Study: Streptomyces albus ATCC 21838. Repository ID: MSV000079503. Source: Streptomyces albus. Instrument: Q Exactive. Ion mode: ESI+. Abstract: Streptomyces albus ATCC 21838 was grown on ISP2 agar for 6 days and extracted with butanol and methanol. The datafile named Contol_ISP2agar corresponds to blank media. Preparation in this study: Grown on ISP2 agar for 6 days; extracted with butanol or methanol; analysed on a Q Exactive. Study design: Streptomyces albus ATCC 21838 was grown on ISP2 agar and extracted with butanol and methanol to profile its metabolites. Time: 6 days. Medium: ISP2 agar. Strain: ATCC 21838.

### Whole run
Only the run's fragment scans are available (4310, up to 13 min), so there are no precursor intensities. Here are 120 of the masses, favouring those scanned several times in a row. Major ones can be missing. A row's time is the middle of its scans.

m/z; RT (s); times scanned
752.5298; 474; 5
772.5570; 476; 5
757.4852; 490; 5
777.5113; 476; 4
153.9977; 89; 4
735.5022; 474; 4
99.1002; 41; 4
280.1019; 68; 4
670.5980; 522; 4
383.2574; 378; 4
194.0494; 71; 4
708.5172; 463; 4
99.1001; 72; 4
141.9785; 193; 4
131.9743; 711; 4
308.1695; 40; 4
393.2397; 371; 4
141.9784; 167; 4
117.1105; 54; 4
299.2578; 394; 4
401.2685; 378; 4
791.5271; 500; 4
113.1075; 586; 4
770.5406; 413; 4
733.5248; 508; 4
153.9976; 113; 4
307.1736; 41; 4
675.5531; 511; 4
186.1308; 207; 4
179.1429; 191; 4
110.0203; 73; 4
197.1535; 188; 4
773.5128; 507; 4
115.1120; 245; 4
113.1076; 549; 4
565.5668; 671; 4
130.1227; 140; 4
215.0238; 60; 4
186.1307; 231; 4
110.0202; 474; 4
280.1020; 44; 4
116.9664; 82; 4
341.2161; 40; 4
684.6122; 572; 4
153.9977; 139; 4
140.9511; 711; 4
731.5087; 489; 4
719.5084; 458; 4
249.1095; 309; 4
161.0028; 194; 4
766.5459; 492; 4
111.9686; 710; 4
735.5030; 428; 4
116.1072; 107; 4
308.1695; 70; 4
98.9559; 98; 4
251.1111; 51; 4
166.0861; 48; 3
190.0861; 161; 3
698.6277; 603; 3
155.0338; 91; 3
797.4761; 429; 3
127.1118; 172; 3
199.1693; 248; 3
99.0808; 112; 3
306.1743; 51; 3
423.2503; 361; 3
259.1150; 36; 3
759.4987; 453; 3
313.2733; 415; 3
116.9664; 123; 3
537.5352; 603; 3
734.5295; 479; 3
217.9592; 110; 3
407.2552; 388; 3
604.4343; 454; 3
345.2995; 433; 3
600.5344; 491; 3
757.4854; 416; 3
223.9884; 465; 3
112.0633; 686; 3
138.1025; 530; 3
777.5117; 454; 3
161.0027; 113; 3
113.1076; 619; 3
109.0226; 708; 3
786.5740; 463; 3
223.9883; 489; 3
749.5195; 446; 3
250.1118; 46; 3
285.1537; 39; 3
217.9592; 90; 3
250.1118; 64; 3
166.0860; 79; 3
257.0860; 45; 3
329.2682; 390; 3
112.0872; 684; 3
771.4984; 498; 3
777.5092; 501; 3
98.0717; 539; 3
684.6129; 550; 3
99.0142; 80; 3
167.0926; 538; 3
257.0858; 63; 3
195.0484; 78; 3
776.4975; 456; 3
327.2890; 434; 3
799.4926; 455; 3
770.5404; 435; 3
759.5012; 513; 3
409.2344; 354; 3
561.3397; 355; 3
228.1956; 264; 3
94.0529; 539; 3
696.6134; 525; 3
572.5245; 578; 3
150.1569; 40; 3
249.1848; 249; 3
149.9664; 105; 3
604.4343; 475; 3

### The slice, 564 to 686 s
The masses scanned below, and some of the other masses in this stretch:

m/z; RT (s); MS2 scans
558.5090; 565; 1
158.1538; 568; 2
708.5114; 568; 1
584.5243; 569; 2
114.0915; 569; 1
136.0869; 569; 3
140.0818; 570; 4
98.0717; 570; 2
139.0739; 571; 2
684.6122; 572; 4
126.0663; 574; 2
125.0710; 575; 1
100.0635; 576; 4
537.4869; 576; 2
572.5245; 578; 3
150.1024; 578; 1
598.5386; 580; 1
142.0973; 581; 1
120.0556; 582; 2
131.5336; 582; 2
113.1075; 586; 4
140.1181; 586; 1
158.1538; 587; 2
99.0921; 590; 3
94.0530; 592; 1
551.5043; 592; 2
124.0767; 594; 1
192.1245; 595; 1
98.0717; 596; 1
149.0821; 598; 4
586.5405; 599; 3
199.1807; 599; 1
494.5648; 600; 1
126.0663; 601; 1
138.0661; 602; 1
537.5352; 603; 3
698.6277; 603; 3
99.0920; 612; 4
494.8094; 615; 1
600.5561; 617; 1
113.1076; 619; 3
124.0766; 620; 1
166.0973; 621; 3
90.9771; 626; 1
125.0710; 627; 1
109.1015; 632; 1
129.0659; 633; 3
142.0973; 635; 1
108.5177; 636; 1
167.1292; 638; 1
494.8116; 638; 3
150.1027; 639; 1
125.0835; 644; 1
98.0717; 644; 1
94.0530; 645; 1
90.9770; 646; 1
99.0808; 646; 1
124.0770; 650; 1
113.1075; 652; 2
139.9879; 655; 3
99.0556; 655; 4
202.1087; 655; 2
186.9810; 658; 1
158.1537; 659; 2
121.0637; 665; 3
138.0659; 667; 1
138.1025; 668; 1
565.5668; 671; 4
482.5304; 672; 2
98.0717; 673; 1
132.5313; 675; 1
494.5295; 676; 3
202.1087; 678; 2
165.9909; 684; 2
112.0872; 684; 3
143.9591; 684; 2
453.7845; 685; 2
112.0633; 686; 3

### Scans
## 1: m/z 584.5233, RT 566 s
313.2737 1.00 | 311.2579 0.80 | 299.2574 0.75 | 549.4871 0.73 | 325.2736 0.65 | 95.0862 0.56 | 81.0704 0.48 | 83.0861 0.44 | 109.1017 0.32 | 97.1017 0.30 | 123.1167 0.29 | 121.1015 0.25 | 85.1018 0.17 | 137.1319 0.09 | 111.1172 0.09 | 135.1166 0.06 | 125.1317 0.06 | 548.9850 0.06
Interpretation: DG 32:1, C35H66O5, [M+NH4]+; diacylglycerol by its class-specific fragments.
Annotated peaks: 81.0704 C6H9+; 83.0861 C6H11+; 85.1018 C6H13+; 95.0862 C7H11+; 97.1017 C7H13+; 109.1017 C8H13+; 111.1172 C8H15+; 121.1015 C9H13+; 123.1167 C9H15+; 135.1166 C10H15+; 137.1319 C10H17+; 299.2574 C18H35O3+; 311.2579 C19H35O3+; 313.2737 C19H37O3+; 325.2736 C20H37O3+; 549.4871 C35H65O4+ (loss of H2O + NH3)

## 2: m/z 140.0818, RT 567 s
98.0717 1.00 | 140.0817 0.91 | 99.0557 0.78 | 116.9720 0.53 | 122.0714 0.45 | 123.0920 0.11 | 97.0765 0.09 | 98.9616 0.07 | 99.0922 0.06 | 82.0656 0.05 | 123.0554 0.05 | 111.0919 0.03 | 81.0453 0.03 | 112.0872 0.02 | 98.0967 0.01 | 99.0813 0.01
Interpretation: Ion formula C6H10N3O+; adduct and structure open. Likely class: Organonitrogen compounds.
Annotated peaks: 82.0656 C5H8N+ (loss of CH2N2O); 97.0765 C5H9N2+ (loss of HNCO); 98.0717 C4H8N3+ (loss of C2H2O); 99.0557 C4H7N2O+ (loss of C2H3N); 122.0714 C6H8N3+ (loss of H2O); 123.0554 C6H7N2O+ (loss of NH3); 140.0817 C6H10N3O+ precursor

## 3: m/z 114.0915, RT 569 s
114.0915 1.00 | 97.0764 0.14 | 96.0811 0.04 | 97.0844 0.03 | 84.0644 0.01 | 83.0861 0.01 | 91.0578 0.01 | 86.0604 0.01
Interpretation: Ion formula probably C6H12NO+.

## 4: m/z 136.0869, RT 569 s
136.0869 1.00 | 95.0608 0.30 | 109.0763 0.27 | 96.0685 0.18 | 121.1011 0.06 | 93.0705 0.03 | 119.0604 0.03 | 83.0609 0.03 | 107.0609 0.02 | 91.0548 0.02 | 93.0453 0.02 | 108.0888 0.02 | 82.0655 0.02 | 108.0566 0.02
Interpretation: Ion formula C7H10N3+; adduct and structure open.
Annotated peaks: 82.0655 C5H8N+ (loss of C2H2N2); 83.0609 C4H7N2+ (loss of C3H3N); 93.0453 C5H5N2+ (loss of C2H5N); 95.0608 C5H7N2+ (loss of C2H3N); 107.0609 C6H7N2+ (loss of CH3N); 108.0566 C5H6N3+ (loss of C2H4); 109.0763 C6H9N2+ (loss of HCN); 119.0604 C7H7N2+ (loss of NH3); 136.0869 C7H10N3+ precursor

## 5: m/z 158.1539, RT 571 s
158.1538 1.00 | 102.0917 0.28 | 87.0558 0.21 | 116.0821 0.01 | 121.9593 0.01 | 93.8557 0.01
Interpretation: C9H20NO+; most likely C9H19NO as [M+H]+. No structure assigned.
Annotated peaks: 102.0917 C5H12NO+ (loss of C4H8); 158.1538 C9H20NO+ precursor

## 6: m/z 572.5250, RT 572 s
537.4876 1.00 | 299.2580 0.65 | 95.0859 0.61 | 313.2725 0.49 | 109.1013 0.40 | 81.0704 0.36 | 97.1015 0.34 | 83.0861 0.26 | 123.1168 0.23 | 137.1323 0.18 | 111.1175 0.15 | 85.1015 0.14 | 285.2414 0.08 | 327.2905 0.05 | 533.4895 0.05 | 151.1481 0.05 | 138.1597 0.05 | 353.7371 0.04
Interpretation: [M+NH4]+ of DG 15:0_16:0, C34H66O5 (rule-based lipid annotation).
Annotated peaks: 81.0704 C6H9+; 83.0861 C6H11+; 85.1015 C6H13+; 95.0859 C7H11+; 97.1015 C7H13+; 109.1013 C8H13+; 111.1175 C8H15+; 123.1168 C9H15+; 137.1323 C10H17+; 151.1481 C11H19+; 299.2580 C18H35O3+; 327.2905 C20H39O3+; 537.4876 C34H65O4+ (loss of H2O + NH3)

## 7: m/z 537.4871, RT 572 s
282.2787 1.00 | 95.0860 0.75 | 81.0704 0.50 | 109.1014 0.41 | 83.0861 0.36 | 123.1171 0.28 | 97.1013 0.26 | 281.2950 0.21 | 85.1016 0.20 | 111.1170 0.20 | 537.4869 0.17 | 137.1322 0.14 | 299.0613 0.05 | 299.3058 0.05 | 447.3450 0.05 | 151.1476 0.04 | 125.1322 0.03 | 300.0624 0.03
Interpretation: Comes out with scan 6, and the two masses fit one molecule, C34H66O5, as [M+NH4]+ there and [M+H-H2O]+ here. From this scan alone: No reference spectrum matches. Formula: undetermined. Low-mass fragments fit 137.1322 C10H17+, 123.1171 C9H15+, 111.1170 C8H15+, 109.1014 C8H13+, 97.1013 C7H13+, 95.0860 C7H11+, 85.1016 C6H13+, 83.0861 C6H11+, 81.0704 C6H9+.

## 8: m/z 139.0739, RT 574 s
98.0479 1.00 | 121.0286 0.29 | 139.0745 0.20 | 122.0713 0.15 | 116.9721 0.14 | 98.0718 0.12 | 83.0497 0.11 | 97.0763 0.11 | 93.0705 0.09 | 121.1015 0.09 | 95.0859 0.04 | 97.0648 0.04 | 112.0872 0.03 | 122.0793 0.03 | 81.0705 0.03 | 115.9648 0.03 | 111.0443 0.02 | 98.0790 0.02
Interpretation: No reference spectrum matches. Formula: undetermined. Low-mass fragments fit 122.0713 C6H8N3+, 97.0763 C5H9N2+, 83.0497 C5H7O+.

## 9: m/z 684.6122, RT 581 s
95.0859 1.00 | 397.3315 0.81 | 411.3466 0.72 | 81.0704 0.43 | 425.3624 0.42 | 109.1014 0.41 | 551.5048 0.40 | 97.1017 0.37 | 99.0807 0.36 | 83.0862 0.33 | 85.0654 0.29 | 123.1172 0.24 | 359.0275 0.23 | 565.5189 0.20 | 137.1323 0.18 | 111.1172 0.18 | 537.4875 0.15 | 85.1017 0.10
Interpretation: Lipid: TG 38:0 (C41H78O6, [M+NH4]+). Sum composition; the individual chains are not resolved.
Annotated peaks: 81.0704 C6H9+; 83.0862 C6H11+; 85.0654 C5H9O+; 85.1017 C6H13+; 95.0859 C7H11+; 97.1017 C7H13+; 99.0807 C6H11O+; 109.1014 C8H13+; 111.1172 C8H15+; 123.1172 C9H15+; 137.1323 C10H17+; 397.3315 C24H45O4+; 411.3466 C25H47O4+; 425.3624 C26H49O4+; 537.4875 C34H65O4+ (loss of C7H17NO2); 551.5048 C35H67O4+ (loss of C6H15NO2); 565.5189 C36H69O4+ (loss of C5H13NO2)

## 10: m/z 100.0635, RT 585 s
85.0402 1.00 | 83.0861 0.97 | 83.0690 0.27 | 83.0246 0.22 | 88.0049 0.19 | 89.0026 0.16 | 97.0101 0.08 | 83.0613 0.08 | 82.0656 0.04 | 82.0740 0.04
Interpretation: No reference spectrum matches. Formula: undetermined. Low-mass fragments fit 85.0402 C3H5N2O+.

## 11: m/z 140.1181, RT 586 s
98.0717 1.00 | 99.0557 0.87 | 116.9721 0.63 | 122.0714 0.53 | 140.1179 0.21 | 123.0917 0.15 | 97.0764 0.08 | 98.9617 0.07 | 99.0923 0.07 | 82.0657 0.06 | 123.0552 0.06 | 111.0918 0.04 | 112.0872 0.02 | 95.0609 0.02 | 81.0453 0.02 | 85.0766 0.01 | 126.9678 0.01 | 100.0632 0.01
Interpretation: Ion formula C7H14N3+; adduct and structure open.

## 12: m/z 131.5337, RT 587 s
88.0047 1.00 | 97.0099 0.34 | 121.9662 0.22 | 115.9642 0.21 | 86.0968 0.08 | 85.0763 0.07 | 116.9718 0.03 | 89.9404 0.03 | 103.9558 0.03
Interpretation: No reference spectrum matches. Formula: undetermined.

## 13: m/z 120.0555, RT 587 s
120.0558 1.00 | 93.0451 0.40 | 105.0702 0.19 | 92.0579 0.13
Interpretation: C6H6N3+; most likely C6H5N3 as [M+H]+. No structure assigned.
Annotated peaks: 93.0451 C5H5N2+ (loss of HCN); 120.0558 C6H6N3+ precursor
Chance of each structure for C6H5N3 [M+H]+: 1H-imidazo[4,5-b]pyridine, c1cnc2nc[nH]c2c1 0.05; 7H-pyrrolo[2,3-d]pyrimidine, c1ncc2cc[nH]c2n1 0.04; Pyrazolopyrimidine, c1cnc2ccnn2c1 0.03; other 0.88

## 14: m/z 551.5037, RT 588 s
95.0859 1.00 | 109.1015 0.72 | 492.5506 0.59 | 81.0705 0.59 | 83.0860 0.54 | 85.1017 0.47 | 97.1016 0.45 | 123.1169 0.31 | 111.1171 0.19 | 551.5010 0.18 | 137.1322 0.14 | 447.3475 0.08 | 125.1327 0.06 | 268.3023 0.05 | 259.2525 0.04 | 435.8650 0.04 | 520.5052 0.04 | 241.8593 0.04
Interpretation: Ion formula probably C35H67O4+.
Annotated peaks: 81.0705 C6H9+; 83.0860 C6H11+; 85.1017 C6H13+; 95.0859 C7H11+; 97.1016 C7H13+; 109.1015 C8H13+; 111.1171 C8H15+; 123.1169 C9H15+; 125.1327 C9H17+; 137.1322 C10H17+; 551.5010 C35H67O4+ precursor

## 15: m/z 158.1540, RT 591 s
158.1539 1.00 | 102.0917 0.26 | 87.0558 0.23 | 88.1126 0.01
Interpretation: C9H20NO+; most likely C9H19NO as [M+H]+. No structure assigned.
Annotated peaks: 88.1126 C5H14N+ (loss of C4H6O); 102.0917 C5H12NO+ (loss of C4H8); 158.1539 C9H20NO+ precursor

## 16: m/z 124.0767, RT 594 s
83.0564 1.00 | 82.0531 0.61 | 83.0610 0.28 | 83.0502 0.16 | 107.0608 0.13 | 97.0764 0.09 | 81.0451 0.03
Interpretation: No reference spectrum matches. Formula: undetermined. Low-mass fragments fit 83.0610 C4H7N2+.

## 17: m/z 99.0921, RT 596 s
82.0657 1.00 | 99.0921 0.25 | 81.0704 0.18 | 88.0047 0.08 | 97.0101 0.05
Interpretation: Ion formula probably C5H11N2+.
Annotated peaks: 82.0657 C5H8N+ (loss of NH3); 99.0921 C5H11N2+ precursor

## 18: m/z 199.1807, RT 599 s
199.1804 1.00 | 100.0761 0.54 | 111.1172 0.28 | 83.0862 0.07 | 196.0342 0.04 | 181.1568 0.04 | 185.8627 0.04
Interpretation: Ion formula probably C11H23N2O+. The call may need more than this one scan.
Annotated peaks: 83.0862 C6H11+ (loss of C5H12N2O); 100.0761 C5H10NO+ (loss of C6H13N); 111.1172 C8H15+ (loss of C3H8N2O); 199.1804 C11H23N2O+ precursor
Chance of each structure for C11H22N2O [M+H]+: Cycluron, CN(C)C(=O)NC1CCCCCCC1 0.16; other 0.84

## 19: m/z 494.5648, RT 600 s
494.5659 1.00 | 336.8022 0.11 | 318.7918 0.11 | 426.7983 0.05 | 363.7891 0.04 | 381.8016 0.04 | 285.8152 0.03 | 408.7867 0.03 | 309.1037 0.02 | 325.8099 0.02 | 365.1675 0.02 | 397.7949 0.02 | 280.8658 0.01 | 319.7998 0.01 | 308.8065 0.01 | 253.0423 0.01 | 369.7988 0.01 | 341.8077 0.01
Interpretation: Reads as inorganic or metal-containing ion.

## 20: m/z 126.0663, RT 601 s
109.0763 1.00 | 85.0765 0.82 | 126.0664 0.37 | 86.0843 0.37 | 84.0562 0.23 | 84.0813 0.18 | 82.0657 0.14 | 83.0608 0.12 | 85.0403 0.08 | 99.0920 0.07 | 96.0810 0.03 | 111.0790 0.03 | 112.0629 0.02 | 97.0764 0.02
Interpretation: Ion formula probably C5H8N3O+. The call may need more than this one scan.

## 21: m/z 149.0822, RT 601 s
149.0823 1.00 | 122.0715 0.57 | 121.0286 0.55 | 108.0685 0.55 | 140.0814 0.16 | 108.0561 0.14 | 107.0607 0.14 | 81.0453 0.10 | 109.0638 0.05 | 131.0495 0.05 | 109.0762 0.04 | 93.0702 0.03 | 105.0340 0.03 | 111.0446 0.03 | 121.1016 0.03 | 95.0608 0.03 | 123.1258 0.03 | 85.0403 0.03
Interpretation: C7H9N4+; most likely C7H8N4 as [M+H]+. No structure assigned.
Annotated peaks: 81.0453 C4H5N2+ (loss of C3H4N2); 95.0608 C5H7N2+ (loss of C2H2N2); 107.0607 C6H7N2+ (loss of CH2N2); 108.0561 C5H6N3+ (loss of C2H3N); 108.0685 C6H8N2+•; 109.0762 C6H9N2+ (loss of CN2); 122.0715 C6H8N3+ (loss of HCN); 149.0823 C7H9N4+ precursor

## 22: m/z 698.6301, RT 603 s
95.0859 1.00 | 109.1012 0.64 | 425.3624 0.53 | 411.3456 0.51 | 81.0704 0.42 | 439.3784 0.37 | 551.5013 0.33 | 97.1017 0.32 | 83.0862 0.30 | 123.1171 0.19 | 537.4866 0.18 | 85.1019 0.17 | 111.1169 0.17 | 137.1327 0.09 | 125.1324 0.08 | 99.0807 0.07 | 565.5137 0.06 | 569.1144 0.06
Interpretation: [M+NH4]+ of TG 39:0, C42H80O6 (rule-based lipid annotation).
Annotated peaks: 81.0704 C6H9+; 83.0862 C6H11+; 85.1019 C6H13+; 95.0859 C7H11+; 97.1017 C7H13+; 99.0807 C6H11O+; 109.1012 C8H13+; 111.1169 C8H15+; 123.1171 C9H15+; 125.1324 C9H17+; 137.1327 C10H17+; 425.3624 C26H49O4+; 439.3784 C27H51O4+; 537.4866 C34H65O4+ (loss of C8H19NO2)

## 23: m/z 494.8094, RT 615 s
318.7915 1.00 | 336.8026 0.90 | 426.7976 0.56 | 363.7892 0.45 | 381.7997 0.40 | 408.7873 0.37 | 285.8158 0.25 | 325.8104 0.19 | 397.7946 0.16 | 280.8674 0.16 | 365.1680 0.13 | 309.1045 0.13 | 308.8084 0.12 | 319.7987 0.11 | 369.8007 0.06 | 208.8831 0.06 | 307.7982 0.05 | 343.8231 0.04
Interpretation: Reads as inorganic or metal-containing ion.

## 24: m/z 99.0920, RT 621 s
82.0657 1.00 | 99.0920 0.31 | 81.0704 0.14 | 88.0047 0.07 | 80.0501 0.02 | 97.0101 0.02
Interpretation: Ion formula probably C5H11N2+.
Annotated peaks: 82.0657 C5H8N+ (loss of NH3); 99.0920 C5H11N2+ precursor

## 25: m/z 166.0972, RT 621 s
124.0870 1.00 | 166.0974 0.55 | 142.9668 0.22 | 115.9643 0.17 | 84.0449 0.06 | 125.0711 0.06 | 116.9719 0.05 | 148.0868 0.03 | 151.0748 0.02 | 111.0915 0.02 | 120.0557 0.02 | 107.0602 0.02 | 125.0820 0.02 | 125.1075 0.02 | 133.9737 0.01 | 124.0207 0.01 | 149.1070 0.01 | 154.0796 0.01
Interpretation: C8H12N3O+; most likely C8H11N3O as [M+H]+. No structure assigned.
Annotated peaks: 84.0449 C4H6NO+ (loss of C4H6N2); 124.0870 C6H10N3+ (loss of C2H2O); 125.0711 C6H9N2O+ (loss of C2H3N); 166.0974 C8H12N3O+ precursor
Chance of each structure for C8H11N3O [M+H]+: N-(2,5-dimethylpyrimidin-4-yl)acetamide, CC(=O)Nc1nc(C)ncc1C (in silico) 0.08; N-(4,6-dimethylpyrimidin-2-yl)acetamide, CC(=O)Nc1nc(C)cc(C)n1 0.04; other 0.88

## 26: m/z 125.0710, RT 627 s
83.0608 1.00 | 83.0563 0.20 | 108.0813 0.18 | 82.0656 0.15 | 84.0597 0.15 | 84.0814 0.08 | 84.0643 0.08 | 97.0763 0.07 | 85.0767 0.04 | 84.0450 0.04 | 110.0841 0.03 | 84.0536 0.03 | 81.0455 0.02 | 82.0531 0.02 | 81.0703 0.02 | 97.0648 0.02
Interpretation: Ion formula probably C6H9N2O+. Possibly formed in the source.
Annotated peaks: 82.0656 C5H8N+ (loss of HNCO); 83.0608 C4H7N2+ (loss of C2H2O); 97.0763 C5H9N2+ (loss of CO)

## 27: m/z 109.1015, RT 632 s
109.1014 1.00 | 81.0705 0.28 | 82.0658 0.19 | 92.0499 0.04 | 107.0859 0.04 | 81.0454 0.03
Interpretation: Ion formula probably C8H13+. This scan alone may not settle the call.

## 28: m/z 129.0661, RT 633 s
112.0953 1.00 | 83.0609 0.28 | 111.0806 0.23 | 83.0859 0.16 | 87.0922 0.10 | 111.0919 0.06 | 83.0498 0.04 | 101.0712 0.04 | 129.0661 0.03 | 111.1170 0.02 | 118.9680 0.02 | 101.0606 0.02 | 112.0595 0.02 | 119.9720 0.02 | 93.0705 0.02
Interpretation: Ion formula probably C5H9N2O2+. Some main peaks are unassigned, so the spectrum may be mixed.

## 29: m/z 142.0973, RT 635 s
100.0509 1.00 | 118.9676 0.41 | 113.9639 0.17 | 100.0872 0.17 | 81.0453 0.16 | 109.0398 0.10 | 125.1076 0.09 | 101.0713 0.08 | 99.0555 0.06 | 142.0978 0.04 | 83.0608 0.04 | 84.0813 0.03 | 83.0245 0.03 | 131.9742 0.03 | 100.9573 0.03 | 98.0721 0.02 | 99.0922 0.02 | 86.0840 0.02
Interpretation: C6H12N3O+; most likely C6H11N3O as [M+H]+. No structure assigned.
Annotated peaks: 81.0453 C4H5N2+ (loss of C2H7NO); 99.0555 C4H7N2O+ (loss of C2H5N); 100.0509 C3H6N3O+ (loss of C3H6); 100.0872 C4H10N3+ (loss of C2H2O); 101.0713 C4H9N2O+ (loss of C2H3N); 142.0978 C6H12N3O+ precursor

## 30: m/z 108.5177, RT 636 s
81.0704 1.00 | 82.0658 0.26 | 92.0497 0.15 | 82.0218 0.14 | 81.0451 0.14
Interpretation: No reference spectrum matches. Formula: undetermined.

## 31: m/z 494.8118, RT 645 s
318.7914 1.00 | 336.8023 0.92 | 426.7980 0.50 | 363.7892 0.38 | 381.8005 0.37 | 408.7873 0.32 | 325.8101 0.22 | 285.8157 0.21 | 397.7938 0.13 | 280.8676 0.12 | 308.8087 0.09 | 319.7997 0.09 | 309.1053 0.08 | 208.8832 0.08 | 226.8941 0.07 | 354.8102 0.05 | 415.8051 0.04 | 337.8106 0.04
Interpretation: Reads as inorganic or metal-containing ion.

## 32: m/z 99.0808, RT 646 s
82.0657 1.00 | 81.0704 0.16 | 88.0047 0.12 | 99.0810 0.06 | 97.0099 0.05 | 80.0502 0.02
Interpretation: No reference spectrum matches. Formula: undetermined. Neutral losses: H2O to 81.0704. Low-mass fragments fit 81.0704 C6H9+.

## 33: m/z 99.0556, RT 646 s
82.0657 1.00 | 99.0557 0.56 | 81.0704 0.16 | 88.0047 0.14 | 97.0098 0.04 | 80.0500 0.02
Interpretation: Ion formula C4H7N2O+; adduct and structure open. Possibly formed in the source. Some main peaks are unassigned, so the spectrum may be mixed.

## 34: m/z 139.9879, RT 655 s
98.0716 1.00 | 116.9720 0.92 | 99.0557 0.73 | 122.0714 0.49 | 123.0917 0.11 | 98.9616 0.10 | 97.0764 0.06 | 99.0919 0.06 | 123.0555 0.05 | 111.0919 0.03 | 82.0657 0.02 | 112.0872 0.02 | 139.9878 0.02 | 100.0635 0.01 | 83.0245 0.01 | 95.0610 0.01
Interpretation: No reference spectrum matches. Formula: undetermined.

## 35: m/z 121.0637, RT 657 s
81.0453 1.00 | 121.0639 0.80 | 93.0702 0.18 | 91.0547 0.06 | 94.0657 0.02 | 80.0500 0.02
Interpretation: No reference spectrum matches. Formula: undetermined. Neutral losses: CO to 93.0702. Low-mass fragments fit 93.0702 C7H9+, 91.0547 C7H7+, 81.0453 C4H5N2+.

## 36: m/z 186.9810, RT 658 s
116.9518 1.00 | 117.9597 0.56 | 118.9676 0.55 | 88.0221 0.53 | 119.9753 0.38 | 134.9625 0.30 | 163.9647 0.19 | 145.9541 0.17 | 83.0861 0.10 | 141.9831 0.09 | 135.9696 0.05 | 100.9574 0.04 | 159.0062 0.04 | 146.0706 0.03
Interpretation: Reads as inorganic or metal-containing ion.

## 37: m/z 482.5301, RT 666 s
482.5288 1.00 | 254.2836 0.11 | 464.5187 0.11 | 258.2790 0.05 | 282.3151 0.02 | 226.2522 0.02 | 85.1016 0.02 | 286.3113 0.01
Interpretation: C32H68NO+; most likely C32H67NO as [M+H]+. No structure assigned.
Annotated peaks: 85.1016 C6H13+; 258.2790 C16H36NO+; 282.3151 C19H40N+; 286.3113 C18H40NO+ (loss of C14H28); 464.5187 C32H66N+ (loss of H2O); 482.5288 C32H68NO+ precursor
Chance of each structure for C32H67NO [M+H]+: N-hexadecylhexadecan-1-amine oxide, CCCCCCCCCCCCCCCC[NH+]([O-])CCCCCCCCCCCCCCCC 0.43; other 0.57

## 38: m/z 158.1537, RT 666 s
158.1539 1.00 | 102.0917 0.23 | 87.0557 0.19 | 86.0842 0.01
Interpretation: C9H20NO+; most likely C9H19NO as [M+H]+. No structure assigned.
Annotated peaks: 102.0917 C5H12NO+ (loss of C4H8); 158.1539 C9H20NO+ precursor

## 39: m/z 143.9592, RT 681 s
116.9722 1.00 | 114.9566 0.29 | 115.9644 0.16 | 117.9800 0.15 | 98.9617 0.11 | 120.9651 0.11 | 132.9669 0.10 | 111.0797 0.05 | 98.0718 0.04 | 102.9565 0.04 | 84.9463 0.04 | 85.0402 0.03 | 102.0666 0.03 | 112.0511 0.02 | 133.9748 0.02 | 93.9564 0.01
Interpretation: Reads as inorganic or metal-containing ion.

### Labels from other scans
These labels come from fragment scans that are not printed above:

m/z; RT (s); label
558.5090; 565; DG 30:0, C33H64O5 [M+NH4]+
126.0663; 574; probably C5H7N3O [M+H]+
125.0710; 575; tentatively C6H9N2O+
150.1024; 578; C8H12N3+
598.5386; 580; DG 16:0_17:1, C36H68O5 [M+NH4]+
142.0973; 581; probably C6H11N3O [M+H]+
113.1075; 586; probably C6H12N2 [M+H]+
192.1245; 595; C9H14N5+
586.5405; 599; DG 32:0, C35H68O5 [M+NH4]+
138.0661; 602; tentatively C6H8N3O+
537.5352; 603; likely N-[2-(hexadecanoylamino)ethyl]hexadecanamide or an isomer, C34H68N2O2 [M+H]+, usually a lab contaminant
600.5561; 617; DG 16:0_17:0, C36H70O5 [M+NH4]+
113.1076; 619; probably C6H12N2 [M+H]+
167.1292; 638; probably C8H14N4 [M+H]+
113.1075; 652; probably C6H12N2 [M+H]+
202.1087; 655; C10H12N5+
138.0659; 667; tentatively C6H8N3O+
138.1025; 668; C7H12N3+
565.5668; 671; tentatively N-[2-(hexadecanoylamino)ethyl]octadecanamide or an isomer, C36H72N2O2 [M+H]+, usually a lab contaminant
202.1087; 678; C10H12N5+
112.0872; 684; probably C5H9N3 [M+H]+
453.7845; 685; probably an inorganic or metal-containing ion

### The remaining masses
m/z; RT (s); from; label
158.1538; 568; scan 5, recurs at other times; probably C9H19NO [M+H]+ (perhaps background, or a peak's tail)
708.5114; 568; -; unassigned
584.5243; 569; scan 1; DG 32:1, C35H66O5 [M+NH4]+
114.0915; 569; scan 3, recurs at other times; tentatively C6H12NO+ (perhaps background, or a peak's tail)
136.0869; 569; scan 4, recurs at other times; C7H10N3+ (perhaps background, or a peak's tail)
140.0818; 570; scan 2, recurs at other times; C6H10N3O+ (perhaps background, or a peak's tail)
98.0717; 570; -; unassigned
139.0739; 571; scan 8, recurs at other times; unassigned (perhaps background, or a peak's tail)
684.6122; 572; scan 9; TG 38:0, C41H78O6 [M+NH4]+
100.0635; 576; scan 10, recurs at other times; unassigned (perhaps background, or a peak's tail)
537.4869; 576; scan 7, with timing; probably [M+H-H2O]+ of the molecule that gives 572.5245 (DG 15:0_16:0)
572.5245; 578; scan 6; DG 15:0_16:0, C34H66O5 [M+NH4]+
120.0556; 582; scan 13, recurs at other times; probably C6H5N3 [M+H]+ (perhaps background, or a peak's tail)
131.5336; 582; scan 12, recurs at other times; unassigned (perhaps background, or a peak's tail)
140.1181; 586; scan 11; probably C7H14N3+
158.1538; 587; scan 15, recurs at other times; probably C9H19NO [M+H]+ (perhaps background, or a peak's tail)
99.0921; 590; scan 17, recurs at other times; tentatively C5H11N2+ (perhaps background, or a peak's tail)
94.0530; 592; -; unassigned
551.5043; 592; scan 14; tentatively C35H67O4+
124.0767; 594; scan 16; unassigned
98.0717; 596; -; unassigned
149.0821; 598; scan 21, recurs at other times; probably C7H8N4 [M+H]+ (perhaps background, or a peak's tail)
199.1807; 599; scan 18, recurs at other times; tentatively C11H23N2O+ (perhaps background, or a peak's tail)
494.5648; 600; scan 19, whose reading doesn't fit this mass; unassigned
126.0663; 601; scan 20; tentatively C5H8N3O+
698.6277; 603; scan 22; TG 39:0, C42H80O6 [M+NH4]+
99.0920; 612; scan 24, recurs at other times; tentatively C5H11N2+ (perhaps background, or a peak's tail)
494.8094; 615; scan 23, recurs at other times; probably an inorganic or metal-containing ion (perhaps background, or a peak's tail)
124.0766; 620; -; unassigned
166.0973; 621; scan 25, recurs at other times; probably C8H11N3O [M+H]+ (perhaps background, or a peak's tail)
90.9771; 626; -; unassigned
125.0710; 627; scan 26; tentatively C6H9N2O+
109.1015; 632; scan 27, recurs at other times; tentatively C8H13+ (perhaps background, or a peak's tail)
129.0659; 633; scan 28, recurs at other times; tentatively C5H9N2O2+ (the spectrum may be mixed) (perhaps background, or a peak's tail)
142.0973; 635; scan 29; probably C6H11N3O [M+H]+
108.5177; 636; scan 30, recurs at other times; unassigned (perhaps background, or a peak's tail)
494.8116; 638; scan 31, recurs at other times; probably an inorganic or metal-containing ion (perhaps background, or a peak's tail)
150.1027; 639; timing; probably [M+H-NH3]+ of the molecule that gives 167.1292 (C8H14N4)
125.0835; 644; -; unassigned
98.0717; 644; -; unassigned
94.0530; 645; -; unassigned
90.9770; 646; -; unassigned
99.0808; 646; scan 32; unassigned
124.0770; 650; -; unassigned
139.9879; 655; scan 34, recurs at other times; unassigned (perhaps background, or a peak's tail)
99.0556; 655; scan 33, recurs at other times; probably C4H7N2O+ (the spectrum may be mixed) (perhaps background, or a peak's tail)
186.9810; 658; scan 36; probably an inorganic or metal-containing ion
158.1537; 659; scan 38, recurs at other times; probably C9H19NO [M+H]+ (perhaps background, or a peak's tail)
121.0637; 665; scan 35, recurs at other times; unassigned (perhaps background, or a peak's tail)
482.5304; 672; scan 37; probably C32H67NO [M+H]+
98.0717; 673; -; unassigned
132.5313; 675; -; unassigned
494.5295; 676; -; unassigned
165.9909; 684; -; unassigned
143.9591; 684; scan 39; probably an inorganic or metal-containing ion
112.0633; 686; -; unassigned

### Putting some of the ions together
- At 578 s, 2 masses probably come from one molecule, DG 15:0_16:0 (C34H66O5): 572.5245 [M+NH4]+ and 537.4869 [M+H-H2O]+.
- At 638 s, 2 masses probably come from one molecule, C8H14N4: 167.1292 [M+H]+ and 150.1027 [M+H-NH3]+.